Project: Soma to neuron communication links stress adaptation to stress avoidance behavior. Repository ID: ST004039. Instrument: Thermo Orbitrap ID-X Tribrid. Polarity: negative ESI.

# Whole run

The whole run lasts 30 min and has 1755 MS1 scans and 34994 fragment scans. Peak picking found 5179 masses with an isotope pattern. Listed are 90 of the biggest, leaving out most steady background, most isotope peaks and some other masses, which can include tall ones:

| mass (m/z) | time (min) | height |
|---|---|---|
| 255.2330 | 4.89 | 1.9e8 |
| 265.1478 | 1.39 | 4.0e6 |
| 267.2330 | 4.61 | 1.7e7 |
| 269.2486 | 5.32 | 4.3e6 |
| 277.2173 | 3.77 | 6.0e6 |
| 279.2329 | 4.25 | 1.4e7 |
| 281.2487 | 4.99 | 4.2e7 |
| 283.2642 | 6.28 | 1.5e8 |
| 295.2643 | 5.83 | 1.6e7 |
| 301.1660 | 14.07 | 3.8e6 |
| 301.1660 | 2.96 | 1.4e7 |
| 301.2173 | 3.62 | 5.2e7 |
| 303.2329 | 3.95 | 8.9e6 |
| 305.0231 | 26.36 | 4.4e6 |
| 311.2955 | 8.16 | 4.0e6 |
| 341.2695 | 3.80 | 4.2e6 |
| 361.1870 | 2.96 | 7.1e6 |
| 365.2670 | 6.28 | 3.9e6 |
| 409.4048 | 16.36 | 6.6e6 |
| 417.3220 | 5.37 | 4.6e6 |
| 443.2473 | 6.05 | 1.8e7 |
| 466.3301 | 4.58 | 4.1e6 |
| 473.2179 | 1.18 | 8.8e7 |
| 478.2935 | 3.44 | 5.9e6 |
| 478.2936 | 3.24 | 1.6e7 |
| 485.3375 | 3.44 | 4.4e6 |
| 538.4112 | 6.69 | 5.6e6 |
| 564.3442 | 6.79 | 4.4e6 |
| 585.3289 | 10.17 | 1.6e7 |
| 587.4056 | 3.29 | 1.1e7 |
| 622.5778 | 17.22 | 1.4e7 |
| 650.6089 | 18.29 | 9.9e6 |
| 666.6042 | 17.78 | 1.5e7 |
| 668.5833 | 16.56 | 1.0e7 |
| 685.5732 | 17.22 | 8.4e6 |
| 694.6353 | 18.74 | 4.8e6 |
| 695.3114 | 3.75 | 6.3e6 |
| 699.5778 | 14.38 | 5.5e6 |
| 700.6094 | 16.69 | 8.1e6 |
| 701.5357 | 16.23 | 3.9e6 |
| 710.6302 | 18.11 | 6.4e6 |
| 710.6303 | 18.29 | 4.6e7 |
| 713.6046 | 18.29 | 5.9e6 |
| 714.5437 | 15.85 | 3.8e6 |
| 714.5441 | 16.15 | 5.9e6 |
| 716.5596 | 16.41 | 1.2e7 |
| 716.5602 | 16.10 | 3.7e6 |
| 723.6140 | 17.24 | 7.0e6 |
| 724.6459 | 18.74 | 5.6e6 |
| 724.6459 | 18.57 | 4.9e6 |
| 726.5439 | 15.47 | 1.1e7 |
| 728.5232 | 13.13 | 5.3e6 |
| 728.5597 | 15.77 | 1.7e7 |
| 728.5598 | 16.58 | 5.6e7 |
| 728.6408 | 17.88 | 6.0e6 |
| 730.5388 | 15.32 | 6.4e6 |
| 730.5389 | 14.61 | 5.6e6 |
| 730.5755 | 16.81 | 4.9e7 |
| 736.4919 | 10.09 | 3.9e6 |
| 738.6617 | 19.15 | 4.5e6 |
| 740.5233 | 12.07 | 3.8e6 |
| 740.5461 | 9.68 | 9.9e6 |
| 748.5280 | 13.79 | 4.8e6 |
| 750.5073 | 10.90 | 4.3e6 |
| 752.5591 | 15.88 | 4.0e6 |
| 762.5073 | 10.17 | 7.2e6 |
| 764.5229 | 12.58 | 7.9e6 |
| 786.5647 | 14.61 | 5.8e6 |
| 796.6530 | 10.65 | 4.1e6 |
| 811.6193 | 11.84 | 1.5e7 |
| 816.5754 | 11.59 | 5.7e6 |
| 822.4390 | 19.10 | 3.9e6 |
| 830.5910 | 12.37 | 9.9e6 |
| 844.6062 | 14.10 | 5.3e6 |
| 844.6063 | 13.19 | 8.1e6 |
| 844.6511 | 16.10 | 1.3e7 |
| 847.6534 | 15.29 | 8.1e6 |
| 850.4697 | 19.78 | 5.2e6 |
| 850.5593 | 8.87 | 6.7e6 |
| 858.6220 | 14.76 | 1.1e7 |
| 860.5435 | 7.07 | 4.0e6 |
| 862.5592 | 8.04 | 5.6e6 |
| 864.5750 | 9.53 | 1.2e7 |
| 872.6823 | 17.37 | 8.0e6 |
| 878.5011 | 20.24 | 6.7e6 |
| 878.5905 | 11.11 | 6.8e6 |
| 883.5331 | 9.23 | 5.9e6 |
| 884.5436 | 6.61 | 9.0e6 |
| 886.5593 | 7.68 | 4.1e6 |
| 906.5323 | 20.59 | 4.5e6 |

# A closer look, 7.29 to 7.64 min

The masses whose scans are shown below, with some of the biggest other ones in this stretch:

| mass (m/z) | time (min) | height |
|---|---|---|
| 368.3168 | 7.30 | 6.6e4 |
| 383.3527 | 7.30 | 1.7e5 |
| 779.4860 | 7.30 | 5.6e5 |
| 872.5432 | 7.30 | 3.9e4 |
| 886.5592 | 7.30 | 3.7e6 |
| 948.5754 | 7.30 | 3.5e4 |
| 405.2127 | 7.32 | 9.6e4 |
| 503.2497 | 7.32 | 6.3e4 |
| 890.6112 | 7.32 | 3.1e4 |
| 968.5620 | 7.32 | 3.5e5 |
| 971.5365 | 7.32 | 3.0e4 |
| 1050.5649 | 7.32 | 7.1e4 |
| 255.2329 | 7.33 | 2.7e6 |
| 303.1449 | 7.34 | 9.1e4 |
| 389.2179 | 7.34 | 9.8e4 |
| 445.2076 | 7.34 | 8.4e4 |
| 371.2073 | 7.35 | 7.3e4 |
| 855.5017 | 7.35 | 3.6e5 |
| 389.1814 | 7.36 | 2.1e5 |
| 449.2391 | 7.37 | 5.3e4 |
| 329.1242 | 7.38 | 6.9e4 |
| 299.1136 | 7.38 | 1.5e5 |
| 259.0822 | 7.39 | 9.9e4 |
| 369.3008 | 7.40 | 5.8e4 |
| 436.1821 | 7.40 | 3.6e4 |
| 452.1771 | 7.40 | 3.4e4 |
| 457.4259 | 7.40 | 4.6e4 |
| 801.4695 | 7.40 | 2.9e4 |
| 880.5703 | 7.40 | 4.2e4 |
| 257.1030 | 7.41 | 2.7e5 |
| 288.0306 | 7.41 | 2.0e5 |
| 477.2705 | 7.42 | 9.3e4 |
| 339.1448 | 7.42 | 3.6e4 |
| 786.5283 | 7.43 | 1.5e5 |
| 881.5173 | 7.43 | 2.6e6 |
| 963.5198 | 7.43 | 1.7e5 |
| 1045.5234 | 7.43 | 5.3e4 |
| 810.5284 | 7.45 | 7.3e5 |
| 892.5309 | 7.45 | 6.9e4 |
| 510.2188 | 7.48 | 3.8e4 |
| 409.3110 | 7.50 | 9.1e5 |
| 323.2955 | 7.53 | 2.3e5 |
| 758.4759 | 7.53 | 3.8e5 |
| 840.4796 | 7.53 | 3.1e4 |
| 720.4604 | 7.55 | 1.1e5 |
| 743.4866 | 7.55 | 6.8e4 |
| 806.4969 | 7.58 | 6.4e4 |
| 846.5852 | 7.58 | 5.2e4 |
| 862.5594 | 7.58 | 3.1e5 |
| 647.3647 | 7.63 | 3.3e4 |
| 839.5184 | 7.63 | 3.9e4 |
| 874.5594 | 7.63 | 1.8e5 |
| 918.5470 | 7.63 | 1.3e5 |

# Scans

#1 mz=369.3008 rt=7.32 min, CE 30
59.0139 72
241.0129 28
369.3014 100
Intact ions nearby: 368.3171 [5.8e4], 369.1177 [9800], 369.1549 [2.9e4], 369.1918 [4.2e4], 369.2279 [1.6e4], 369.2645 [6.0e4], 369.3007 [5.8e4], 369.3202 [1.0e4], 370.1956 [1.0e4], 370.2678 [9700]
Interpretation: Composition C22H41O4-; not identified further. A better scan would help confirm this. The spectrum may be mixed.
Annotated peaks: 369.3014: C22H41O4- precursor | 59.0139: C2H3O2-

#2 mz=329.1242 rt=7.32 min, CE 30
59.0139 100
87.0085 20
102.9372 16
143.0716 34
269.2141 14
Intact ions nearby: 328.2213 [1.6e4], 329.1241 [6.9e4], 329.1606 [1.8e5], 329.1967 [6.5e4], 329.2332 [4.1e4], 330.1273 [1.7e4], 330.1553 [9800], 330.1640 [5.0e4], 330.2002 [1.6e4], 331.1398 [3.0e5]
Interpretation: Ion formula probably C15H21O8-. A better scan would help confirm this. The spectrum may be mixed.
Annotated peaks: 143.0716: C7H11O3- | 87.0085: C3H3O3- | 59.0139: C2H3O2-

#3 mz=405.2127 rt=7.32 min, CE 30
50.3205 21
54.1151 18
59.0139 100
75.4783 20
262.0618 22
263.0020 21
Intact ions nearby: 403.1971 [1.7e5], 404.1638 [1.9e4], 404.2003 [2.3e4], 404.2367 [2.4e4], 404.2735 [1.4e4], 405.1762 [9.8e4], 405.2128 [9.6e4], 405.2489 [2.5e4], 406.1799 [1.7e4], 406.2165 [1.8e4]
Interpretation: Ion formula probably C19H33O9-. Much of the strong signal is not assigned to this ion. The spectrum may be mixed.

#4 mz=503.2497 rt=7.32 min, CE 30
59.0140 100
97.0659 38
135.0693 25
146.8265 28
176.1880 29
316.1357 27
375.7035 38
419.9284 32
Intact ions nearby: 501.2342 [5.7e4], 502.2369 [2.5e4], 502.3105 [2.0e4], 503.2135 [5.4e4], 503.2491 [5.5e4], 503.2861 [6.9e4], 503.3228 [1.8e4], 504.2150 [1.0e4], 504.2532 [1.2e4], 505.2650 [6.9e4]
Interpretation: Ion formula probably C24H39O11-. This ion alone may not settle the call. The spectrum may be mixed.

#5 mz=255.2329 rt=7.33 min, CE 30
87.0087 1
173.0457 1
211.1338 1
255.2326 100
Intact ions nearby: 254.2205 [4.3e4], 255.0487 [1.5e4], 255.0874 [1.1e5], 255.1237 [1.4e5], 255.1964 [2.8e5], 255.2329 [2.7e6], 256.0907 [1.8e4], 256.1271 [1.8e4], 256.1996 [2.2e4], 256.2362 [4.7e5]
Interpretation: Ion formula probably C16H31O2-. A better scan would help confirm this.

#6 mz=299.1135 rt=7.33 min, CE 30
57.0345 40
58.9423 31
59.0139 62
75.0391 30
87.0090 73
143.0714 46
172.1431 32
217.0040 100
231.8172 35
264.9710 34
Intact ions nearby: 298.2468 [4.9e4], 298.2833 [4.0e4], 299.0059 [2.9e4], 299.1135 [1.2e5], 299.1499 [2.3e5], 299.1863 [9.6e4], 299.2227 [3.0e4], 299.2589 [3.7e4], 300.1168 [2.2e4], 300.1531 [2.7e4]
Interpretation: Ion formula probably C14H19O7-. A better scan would help confirm this. The spectrum may be mixed.

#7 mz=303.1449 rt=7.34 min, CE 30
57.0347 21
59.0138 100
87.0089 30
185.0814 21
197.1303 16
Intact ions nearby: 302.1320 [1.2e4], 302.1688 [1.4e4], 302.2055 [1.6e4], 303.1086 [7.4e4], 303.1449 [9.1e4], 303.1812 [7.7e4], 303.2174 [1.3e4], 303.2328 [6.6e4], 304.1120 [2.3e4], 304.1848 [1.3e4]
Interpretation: Composition C14H23O7-; not identified further. A better scan would help confirm this. The spectrum may be mixed.
Annotated peaks: 185.0814: C9H13O4- | 87.0089: C3H3O3- | 59.0138: C2H3O2- | 57.0347: C3H5O-

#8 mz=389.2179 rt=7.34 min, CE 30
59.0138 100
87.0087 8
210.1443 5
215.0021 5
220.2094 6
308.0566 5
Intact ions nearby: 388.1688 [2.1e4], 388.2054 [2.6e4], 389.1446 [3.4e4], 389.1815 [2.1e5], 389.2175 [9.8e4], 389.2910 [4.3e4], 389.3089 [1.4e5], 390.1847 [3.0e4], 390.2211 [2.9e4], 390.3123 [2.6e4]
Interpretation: Ion formula probably C19H33O8-. The spectrum may be mixed.
Annotated peaks: 87.0087: C3H3O3- | 59.0138: C2H3O2-

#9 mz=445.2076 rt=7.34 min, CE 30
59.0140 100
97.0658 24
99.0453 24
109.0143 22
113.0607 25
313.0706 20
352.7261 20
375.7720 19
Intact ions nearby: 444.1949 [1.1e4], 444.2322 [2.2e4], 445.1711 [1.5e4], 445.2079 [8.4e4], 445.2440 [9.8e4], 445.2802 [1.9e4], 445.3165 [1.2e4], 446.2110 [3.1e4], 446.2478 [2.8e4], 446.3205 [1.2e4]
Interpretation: Ion formula probably C21H33O10-. The spectrum may be mixed.
Annotated peaks: 113.0607: C6H9O2- | 109.0143: C2H5O5- | 99.0453: C5H7O2- | 97.0658: C6H9O- | 59.0140: C2H3O2-

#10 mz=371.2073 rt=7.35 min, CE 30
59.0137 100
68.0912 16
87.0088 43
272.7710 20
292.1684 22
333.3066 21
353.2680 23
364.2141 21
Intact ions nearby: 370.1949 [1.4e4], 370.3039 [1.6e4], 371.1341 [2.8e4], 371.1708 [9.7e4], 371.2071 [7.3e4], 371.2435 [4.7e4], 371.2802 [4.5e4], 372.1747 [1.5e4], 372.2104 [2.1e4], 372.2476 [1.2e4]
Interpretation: Composition C19H31O7-; not identified further. A better scan would help confirm this. The spectrum may be mixed.
Annotated peaks: 292.1684: C17H24O4-• | 87.0088: C3H3O3- | 59.0137: C2H3O2-

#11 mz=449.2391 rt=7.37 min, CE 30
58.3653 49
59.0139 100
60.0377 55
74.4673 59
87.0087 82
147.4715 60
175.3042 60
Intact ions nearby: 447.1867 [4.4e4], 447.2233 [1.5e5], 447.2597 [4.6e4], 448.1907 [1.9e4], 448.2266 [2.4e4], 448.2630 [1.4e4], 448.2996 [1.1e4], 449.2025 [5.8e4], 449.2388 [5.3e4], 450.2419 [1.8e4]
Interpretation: Composition C21H37O10-; not identified further. This ion alone may not settle the call. Much of the strong signal is not assigned to this ion. The spectrum may be mixed.

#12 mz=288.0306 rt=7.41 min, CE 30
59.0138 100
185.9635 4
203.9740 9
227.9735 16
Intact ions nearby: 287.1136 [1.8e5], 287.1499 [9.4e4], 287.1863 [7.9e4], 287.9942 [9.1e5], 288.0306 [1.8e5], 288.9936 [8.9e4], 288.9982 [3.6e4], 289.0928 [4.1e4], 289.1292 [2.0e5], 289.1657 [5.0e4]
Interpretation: Ranked ion formulas (unconfirmed): C11H12Cl2N3O2-, score 0.18. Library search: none. The spectrum may be mixed.

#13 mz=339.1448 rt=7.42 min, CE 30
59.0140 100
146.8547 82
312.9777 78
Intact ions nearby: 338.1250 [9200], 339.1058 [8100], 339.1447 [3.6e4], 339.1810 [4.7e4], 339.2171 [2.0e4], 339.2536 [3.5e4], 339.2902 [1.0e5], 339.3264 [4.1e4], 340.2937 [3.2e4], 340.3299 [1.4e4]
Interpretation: Ion formula probably C17H23O7-. The spectrum may be mixed.

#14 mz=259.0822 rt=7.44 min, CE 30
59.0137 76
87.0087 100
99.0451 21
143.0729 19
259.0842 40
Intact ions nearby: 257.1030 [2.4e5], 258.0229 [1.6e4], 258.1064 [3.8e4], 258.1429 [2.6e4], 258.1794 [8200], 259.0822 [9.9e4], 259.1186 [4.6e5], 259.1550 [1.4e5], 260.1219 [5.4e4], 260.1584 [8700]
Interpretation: Composition C11H15O7-; not identified further.
Annotated peaks: 259.0842: C11H15O7- precursor | 99.0451: C5H7O2- | 87.0087: C3H3O3- | 59.0137: C2H3O2-

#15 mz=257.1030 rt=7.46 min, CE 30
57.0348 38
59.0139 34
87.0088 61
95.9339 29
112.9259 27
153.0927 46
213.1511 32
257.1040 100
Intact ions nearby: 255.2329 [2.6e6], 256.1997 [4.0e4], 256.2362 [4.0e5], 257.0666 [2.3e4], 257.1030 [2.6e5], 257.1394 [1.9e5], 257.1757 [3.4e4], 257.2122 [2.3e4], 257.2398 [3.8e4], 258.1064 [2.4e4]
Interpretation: Composition C12H17O6-; not identified further.
Annotated peaks: 257.1040: C12H17O6- precursor | 153.0927: C9H13O2- | 87.0088: C3H3O3- | 59.0139: C2H3O2- | 57.0348: C3H5O-

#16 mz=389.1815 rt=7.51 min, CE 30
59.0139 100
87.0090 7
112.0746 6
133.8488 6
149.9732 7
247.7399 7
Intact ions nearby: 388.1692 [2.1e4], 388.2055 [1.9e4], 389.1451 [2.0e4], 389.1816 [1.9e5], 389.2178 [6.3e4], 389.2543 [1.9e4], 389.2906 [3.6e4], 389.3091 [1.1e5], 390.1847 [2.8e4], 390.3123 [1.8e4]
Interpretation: Ion formula probably C18H29O9-. The spectrum may be mixed.
Annotated peaks: 87.0090: C3H3O3- | 59.0139: C2H3O2-

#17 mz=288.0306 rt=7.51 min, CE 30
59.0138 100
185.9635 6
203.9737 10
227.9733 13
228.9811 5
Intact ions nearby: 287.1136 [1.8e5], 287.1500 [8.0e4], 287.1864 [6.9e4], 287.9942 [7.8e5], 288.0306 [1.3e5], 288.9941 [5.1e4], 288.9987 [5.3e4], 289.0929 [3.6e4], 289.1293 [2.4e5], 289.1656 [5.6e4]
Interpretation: Ranked ion formulas (unconfirmed): C11H12Cl2N3O2-, score 0.37. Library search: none. The spectrum may be mixed.

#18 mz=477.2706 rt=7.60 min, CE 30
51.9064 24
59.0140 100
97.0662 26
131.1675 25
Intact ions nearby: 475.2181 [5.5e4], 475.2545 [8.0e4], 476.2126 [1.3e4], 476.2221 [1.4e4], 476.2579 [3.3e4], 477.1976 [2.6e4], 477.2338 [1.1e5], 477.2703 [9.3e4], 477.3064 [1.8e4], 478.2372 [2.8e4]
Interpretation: Ion formula probably C23H41O10-. This ion alone may not settle the call. The spectrum may be mixed.
Annotated peaks: 97.0662: C6H9O- | 59.0140: C2H3O2-

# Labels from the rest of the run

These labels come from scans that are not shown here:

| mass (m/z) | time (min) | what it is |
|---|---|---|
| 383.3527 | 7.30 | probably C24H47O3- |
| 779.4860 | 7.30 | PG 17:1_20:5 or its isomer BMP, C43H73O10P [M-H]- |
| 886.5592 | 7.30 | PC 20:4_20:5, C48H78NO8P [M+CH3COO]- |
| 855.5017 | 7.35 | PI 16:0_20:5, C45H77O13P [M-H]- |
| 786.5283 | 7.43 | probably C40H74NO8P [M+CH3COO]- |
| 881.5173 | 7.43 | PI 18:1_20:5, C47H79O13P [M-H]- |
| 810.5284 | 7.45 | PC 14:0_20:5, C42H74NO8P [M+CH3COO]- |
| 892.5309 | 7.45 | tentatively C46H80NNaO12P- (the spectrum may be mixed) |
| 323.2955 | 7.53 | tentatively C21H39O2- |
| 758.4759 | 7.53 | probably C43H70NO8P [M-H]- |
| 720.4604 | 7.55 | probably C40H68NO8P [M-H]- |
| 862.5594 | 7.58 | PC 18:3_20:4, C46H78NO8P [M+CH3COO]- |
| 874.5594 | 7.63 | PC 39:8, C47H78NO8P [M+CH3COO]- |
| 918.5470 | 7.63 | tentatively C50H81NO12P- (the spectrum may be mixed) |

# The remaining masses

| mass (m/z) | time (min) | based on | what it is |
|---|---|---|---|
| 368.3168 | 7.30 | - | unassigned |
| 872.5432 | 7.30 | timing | probably [M+HCOO]- of the molecule that gives 886.5592 (PC 20:4_20:5) |
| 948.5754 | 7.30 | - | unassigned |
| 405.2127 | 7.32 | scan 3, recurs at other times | tentatively C19H33O9- (the spectrum may be mixed) (perhaps background, or a peak's tail) |
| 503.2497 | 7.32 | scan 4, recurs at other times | tentatively C24H39O11- (the spectrum may be mixed) (perhaps background, or a peak's tail) |
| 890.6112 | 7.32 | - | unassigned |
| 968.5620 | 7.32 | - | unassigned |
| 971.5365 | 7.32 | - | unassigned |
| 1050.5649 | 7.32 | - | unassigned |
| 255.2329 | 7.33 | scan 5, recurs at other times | tentatively C16H31O2- (perhaps background, or a peak's tail) |
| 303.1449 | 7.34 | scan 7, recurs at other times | probably C14H23O7- (the spectrum may be mixed) (perhaps background, or a peak's tail) |
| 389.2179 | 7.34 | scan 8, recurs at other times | tentatively C19H33O8- (the spectrum may be mixed) (perhaps background, or a peak's tail) |
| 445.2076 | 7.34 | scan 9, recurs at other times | tentatively C21H33O10- (the spectrum may be mixed) (perhaps background, or a peak's tail) |
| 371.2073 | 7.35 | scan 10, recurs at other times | probably C19H31O7- (the spectrum may be mixed) (perhaps background, or a peak's tail) |
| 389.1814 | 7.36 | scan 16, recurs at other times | tentatively C18H29O9- (the spectrum may be mixed) (perhaps background, or a peak's tail) |
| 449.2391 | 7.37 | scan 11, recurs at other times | probably C21H37O10- (the spectrum may be mixed) (perhaps background, or a peak's tail) |
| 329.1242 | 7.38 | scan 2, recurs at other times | tentatively C15H21O8- (the spectrum may be mixed) (perhaps background, or a peak's tail) |
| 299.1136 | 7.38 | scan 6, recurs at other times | tentatively C14H19O7- (the spectrum may be mixed) (perhaps background, or a peak's tail) |
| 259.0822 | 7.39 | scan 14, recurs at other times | C11H15O7- (perhaps background, or a peak's tail) |
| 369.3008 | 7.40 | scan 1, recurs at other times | probably C22H41O4- (the spectrum may be mixed) (perhaps background, or a peak's tail) |
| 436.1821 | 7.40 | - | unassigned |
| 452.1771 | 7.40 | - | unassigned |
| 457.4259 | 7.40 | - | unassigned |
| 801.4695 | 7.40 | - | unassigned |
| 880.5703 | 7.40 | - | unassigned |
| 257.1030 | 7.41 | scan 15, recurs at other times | C12H17O6- (perhaps background, or a peak's tail) |
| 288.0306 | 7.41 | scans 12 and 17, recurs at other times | unassigned (perhaps background, or a peak's tail) |
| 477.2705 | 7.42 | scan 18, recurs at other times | tentatively C23H41O10- (the spectrum may be mixed) (perhaps background, or a peak's tail) |
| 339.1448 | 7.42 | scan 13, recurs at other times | tentatively C17H23O7- (the spectrum may be mixed) (perhaps background, or a peak's tail) |
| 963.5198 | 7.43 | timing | probably [M-H+CH3COONa]- of the molecule that gives 881.5173 (PI 18:1_20:5) |
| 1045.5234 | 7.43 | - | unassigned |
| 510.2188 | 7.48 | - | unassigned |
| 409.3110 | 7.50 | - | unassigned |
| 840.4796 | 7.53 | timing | probably [M-H+CH3COONa]- of the molecule that gives 758.4759 (C43H70NO8P) |
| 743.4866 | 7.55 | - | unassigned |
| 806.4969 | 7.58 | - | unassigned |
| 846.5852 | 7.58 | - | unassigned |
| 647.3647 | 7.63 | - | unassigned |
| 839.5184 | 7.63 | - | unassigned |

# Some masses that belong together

- At 7.30 min, 2 masses probably come from one molecule, PC 20:4_20:5 (C48H78NO8P): 886.5592 [M+CH3COO]- and 872.5432 [M+HCOO]-.
- At 7.43 min, 2 masses probably come from one molecule, PI 18:1_20:5 (C47H79O13P): 881.5173 [M-H]- and 963.5198 [M-H+CH3COONa]-.
- At 7.53 min, 2 masses probably come from one molecule, C43H70NO8P: 758.4759 [M-H]- and 840.4796 [M-H+CH3COONa]-.